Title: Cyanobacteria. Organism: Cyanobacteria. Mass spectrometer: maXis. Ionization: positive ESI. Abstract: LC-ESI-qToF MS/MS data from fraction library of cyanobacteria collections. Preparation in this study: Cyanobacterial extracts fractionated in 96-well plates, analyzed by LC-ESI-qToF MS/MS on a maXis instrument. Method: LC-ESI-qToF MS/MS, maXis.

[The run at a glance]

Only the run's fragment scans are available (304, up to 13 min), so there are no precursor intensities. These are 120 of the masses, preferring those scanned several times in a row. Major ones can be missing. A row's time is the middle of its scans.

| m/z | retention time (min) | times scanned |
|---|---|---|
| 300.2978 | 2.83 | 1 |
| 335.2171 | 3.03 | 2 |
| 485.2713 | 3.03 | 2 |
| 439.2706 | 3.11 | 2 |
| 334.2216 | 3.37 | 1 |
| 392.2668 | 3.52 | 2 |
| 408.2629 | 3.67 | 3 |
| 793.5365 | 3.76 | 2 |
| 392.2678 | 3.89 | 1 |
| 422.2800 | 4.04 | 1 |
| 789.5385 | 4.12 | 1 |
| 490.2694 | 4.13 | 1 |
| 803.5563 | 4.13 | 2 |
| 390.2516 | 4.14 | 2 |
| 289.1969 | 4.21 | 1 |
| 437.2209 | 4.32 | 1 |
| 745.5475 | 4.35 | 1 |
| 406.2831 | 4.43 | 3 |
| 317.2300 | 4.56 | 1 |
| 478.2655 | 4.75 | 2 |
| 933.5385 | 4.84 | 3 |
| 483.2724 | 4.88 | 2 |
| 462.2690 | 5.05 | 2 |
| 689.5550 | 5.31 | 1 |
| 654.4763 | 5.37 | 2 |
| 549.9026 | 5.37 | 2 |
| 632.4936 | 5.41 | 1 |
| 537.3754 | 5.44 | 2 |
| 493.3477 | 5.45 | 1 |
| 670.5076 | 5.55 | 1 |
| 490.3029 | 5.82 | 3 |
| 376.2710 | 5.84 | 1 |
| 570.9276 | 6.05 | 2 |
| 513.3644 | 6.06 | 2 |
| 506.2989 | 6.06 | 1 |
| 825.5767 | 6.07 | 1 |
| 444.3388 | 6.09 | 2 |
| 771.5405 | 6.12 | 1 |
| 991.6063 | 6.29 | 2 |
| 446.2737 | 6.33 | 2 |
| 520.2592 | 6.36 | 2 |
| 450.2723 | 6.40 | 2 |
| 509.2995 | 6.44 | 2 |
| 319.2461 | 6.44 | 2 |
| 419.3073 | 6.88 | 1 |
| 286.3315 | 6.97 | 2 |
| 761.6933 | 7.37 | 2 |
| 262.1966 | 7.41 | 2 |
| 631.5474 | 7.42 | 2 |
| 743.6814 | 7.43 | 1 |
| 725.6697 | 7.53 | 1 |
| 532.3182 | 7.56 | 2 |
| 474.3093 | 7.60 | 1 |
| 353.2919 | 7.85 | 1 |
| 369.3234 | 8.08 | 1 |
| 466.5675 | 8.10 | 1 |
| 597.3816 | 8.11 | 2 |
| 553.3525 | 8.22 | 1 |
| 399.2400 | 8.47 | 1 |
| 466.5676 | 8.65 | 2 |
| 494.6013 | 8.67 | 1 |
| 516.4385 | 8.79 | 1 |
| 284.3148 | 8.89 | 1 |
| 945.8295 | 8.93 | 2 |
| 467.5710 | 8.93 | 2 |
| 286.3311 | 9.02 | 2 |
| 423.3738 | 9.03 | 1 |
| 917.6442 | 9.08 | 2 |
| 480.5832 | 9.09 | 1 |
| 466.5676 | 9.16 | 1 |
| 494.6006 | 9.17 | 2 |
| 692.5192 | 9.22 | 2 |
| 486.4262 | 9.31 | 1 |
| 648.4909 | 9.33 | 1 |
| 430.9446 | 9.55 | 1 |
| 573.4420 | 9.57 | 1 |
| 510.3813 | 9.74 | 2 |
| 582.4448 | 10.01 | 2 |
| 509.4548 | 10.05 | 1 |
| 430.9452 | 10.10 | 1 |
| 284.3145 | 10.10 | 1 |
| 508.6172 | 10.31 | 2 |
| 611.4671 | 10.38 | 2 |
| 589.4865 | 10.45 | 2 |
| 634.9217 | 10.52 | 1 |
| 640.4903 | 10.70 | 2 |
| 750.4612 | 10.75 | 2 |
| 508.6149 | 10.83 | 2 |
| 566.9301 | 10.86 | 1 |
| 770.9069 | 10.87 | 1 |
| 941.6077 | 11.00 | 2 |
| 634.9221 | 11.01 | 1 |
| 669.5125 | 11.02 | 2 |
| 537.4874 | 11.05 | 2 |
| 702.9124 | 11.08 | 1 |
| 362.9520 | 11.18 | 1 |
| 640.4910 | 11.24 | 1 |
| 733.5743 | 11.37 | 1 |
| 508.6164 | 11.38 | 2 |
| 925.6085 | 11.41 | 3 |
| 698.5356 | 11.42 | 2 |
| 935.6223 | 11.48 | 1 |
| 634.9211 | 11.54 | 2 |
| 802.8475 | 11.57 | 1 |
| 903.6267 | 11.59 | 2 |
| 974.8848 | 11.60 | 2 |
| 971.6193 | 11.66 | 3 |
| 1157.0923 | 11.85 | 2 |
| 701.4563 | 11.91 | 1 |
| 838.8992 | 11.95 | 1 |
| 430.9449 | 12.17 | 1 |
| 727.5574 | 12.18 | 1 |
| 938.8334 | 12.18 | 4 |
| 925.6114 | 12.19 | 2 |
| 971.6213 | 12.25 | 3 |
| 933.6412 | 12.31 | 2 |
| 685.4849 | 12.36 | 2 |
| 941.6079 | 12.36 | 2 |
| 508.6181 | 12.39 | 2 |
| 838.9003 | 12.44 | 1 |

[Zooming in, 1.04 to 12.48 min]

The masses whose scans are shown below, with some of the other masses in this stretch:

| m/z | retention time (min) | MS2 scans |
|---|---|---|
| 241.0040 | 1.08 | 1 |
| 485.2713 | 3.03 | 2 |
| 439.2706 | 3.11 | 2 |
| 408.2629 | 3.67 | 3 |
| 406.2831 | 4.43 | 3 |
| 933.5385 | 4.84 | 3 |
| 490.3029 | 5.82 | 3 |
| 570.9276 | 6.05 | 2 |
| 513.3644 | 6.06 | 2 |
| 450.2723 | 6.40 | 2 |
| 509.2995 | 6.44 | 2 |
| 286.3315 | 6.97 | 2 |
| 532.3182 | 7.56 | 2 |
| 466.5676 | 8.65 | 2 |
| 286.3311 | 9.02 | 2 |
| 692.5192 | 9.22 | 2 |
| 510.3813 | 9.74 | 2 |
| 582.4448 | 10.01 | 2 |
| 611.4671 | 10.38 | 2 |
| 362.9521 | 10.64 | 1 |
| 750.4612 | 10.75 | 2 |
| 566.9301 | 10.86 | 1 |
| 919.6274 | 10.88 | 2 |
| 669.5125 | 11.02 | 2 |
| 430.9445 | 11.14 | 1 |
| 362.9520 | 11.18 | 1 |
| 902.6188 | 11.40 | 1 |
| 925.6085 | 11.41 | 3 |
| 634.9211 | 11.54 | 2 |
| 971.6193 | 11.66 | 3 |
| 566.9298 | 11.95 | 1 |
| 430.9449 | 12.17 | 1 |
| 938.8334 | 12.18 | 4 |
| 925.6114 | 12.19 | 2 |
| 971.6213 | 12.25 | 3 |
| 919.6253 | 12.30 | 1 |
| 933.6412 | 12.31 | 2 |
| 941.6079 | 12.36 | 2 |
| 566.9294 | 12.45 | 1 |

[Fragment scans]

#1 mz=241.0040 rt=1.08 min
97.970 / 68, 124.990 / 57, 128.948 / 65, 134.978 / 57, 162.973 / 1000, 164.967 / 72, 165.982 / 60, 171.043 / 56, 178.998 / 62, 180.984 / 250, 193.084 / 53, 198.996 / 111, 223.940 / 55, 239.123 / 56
Reads as inorganic or metal-containing ion.

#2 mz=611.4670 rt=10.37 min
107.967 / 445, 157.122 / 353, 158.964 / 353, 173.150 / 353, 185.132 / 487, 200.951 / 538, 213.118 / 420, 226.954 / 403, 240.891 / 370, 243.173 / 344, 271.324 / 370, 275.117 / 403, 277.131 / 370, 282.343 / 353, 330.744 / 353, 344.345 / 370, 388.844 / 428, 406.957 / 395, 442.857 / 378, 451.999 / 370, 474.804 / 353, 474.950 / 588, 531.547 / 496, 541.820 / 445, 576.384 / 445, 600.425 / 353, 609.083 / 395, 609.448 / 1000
Tentative composition C39H63O5+. A better scan would help confirm this.

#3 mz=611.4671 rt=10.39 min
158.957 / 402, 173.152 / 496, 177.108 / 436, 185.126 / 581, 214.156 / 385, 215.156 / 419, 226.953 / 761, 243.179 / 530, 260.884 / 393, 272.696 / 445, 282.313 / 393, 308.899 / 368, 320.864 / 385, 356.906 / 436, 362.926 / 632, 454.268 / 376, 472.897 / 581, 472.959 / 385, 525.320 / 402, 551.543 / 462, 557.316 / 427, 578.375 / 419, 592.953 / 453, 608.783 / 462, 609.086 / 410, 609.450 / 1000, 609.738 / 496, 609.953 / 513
Tentative composition C39H63O5+. A better scan would help confirm this.

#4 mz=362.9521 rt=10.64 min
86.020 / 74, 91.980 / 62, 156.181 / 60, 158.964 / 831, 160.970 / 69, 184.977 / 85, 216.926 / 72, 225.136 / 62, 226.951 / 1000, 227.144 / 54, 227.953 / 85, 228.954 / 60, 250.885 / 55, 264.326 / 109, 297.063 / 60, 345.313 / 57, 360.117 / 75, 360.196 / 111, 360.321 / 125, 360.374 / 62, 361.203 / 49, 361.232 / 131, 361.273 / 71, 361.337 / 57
Reads as inorganic or metal-containing ion.

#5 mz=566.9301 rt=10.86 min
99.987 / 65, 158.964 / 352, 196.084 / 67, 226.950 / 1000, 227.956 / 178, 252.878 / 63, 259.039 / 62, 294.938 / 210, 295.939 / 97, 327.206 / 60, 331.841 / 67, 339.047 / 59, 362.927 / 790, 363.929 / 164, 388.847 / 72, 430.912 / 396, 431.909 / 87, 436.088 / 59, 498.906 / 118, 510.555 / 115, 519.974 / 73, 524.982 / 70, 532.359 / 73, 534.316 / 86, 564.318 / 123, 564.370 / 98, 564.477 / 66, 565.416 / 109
Reads as inorganic or metal-containing ion.

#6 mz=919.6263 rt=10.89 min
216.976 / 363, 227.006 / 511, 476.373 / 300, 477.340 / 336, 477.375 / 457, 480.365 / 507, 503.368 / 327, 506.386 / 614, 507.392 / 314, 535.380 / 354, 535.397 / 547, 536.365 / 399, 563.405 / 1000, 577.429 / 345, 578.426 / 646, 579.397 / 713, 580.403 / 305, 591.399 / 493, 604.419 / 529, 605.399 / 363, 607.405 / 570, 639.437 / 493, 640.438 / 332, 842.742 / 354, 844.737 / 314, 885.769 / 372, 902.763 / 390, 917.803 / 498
Tentative composition C56H85O10+. The selected precursor is its M+2 isotope peak.

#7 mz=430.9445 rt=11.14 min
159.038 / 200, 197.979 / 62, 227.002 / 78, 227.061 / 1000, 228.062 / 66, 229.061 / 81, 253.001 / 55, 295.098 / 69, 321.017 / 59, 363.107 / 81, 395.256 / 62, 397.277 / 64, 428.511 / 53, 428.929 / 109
Reads as inorganic or metal-containing ion. A better scan would help confirm this.

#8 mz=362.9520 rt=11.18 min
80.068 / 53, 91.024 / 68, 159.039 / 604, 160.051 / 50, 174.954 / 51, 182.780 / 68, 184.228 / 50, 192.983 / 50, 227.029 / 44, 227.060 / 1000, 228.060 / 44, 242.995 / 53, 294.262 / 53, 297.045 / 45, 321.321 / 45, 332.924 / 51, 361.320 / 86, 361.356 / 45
Reads as inorganic or metal-containing ion. A better scan would help confirm this.

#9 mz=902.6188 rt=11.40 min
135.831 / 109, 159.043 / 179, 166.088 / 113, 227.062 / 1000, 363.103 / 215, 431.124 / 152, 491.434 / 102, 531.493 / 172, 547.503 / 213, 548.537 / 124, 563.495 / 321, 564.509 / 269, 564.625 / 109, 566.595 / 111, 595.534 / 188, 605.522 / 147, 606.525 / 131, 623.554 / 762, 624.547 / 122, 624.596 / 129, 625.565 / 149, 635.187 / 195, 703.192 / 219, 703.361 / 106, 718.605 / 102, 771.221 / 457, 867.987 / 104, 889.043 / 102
Tentative composition C48H88NO14+.
Fragment ions:
718.605: C44H80NO6+ (loss of C4H8O8)
624.596: C39H78NO4+
623.554: C39H75O5+
606.525: C34H72NO7+
595.534: C37H71O5+
548.537: C36H70NO2+
547.503: C36H67O3+
531.493: C32H67O5+
491.434: C28H59O6+
166.088: C9H12NO2+
159.043: C10H7O2+

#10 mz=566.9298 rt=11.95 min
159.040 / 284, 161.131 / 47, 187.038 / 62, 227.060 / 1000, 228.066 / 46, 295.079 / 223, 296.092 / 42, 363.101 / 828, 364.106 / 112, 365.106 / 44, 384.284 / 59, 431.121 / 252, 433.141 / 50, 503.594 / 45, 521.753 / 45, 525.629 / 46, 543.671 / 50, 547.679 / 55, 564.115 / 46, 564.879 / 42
Reads as inorganic or metal-containing ion. A better scan would help confirm this.

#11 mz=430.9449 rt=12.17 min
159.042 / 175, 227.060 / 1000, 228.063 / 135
Reads as inorganic or metal-containing ion. A better scan would help confirm this.

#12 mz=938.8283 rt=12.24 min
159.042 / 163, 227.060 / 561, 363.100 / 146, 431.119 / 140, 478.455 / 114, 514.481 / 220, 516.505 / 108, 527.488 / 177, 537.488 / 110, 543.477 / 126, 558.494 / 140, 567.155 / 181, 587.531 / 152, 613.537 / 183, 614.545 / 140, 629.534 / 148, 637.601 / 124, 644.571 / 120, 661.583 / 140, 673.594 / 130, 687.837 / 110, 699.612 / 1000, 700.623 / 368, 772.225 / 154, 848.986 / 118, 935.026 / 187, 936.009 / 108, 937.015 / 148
Tentative composition C60H108NO6+. A better scan would help confirm this.
Fragment ions:
700.623: C45H82NO4+
661.583: C42H77O5+
614.545: C40H72NO3+
613.537: C37H73O6+
587.531: C35H71O6+
558.494: C36H64NO3+
543.477: C36H63O3+
537.488: C34H65O4+
527.488: C36H63O2+
514.481: C31H64NO4+

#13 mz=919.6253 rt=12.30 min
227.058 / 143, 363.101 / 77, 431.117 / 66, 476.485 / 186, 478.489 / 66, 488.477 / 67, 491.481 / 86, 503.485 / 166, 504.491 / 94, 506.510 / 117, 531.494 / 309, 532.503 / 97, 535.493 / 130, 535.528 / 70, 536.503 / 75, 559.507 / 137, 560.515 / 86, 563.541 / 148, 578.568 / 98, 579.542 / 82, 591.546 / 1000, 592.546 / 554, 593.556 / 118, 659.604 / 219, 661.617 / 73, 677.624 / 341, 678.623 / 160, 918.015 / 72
A weak lead: PI 40:2, C49H91O13P, [M+H]+.
Fragment ions:
661.617: C43H81O4+
593.556: C38H73O4+
591.546: C35H76O4P+
563.541: C37H71O3+
559.507: C37H67O3+
535.528: C39H67+
503.485: C34H63O2+
491.481: C33H63O2+

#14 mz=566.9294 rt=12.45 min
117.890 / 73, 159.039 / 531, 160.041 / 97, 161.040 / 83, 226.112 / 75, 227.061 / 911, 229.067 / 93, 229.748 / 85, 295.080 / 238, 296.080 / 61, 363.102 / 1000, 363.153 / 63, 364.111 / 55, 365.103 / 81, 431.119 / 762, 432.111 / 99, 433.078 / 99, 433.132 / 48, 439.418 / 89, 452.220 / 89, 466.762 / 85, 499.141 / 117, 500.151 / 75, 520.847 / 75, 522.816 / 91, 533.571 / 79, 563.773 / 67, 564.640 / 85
Reads as inorganic or metal-containing ion. A better scan would help confirm this.

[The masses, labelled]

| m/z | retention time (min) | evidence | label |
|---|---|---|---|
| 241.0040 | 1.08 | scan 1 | probably an inorganic or metal-containing ion |
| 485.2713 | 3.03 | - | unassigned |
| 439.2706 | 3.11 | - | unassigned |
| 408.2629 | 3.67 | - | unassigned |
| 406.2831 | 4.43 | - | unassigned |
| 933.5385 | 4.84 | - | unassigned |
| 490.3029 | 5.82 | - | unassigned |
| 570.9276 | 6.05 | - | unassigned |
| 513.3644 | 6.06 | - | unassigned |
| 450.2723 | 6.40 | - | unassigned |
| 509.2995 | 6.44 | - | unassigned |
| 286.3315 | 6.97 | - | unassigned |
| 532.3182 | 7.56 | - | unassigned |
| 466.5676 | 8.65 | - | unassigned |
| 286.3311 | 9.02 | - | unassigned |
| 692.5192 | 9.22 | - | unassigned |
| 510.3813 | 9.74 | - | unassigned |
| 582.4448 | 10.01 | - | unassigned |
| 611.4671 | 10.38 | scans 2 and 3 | tentatively C39H63O5+ |
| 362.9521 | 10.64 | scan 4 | probably an inorganic or metal-containing ion |
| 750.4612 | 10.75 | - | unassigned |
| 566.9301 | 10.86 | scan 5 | probably an inorganic or metal-containing ion |
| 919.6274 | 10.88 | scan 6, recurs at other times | perhaps an isotope peak of C56H85O10+ (perhaps background, or a peak's tail) |
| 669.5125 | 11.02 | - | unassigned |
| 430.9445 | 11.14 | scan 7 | probably an inorganic or metal-containing ion |
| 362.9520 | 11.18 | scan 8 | probably an inorganic or metal-containing ion |
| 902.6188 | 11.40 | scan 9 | tentatively C48H88NO14+ |
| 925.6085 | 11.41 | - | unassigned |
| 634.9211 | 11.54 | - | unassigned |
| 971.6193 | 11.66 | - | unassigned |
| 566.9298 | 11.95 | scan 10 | probably an inorganic or metal-containing ion |
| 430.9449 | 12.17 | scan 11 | probably an inorganic or metal-containing ion |
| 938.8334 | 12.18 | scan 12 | tentatively C60H108NO6+ |
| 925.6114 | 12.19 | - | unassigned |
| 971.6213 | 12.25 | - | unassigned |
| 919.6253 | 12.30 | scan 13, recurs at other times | tentatively PI 40:2, C49H91O13P [M+H]+ (perhaps background, or a peak's tail) |
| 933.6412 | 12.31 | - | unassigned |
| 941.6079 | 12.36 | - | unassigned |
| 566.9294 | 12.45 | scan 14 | probably an inorganic or metal-containing ion |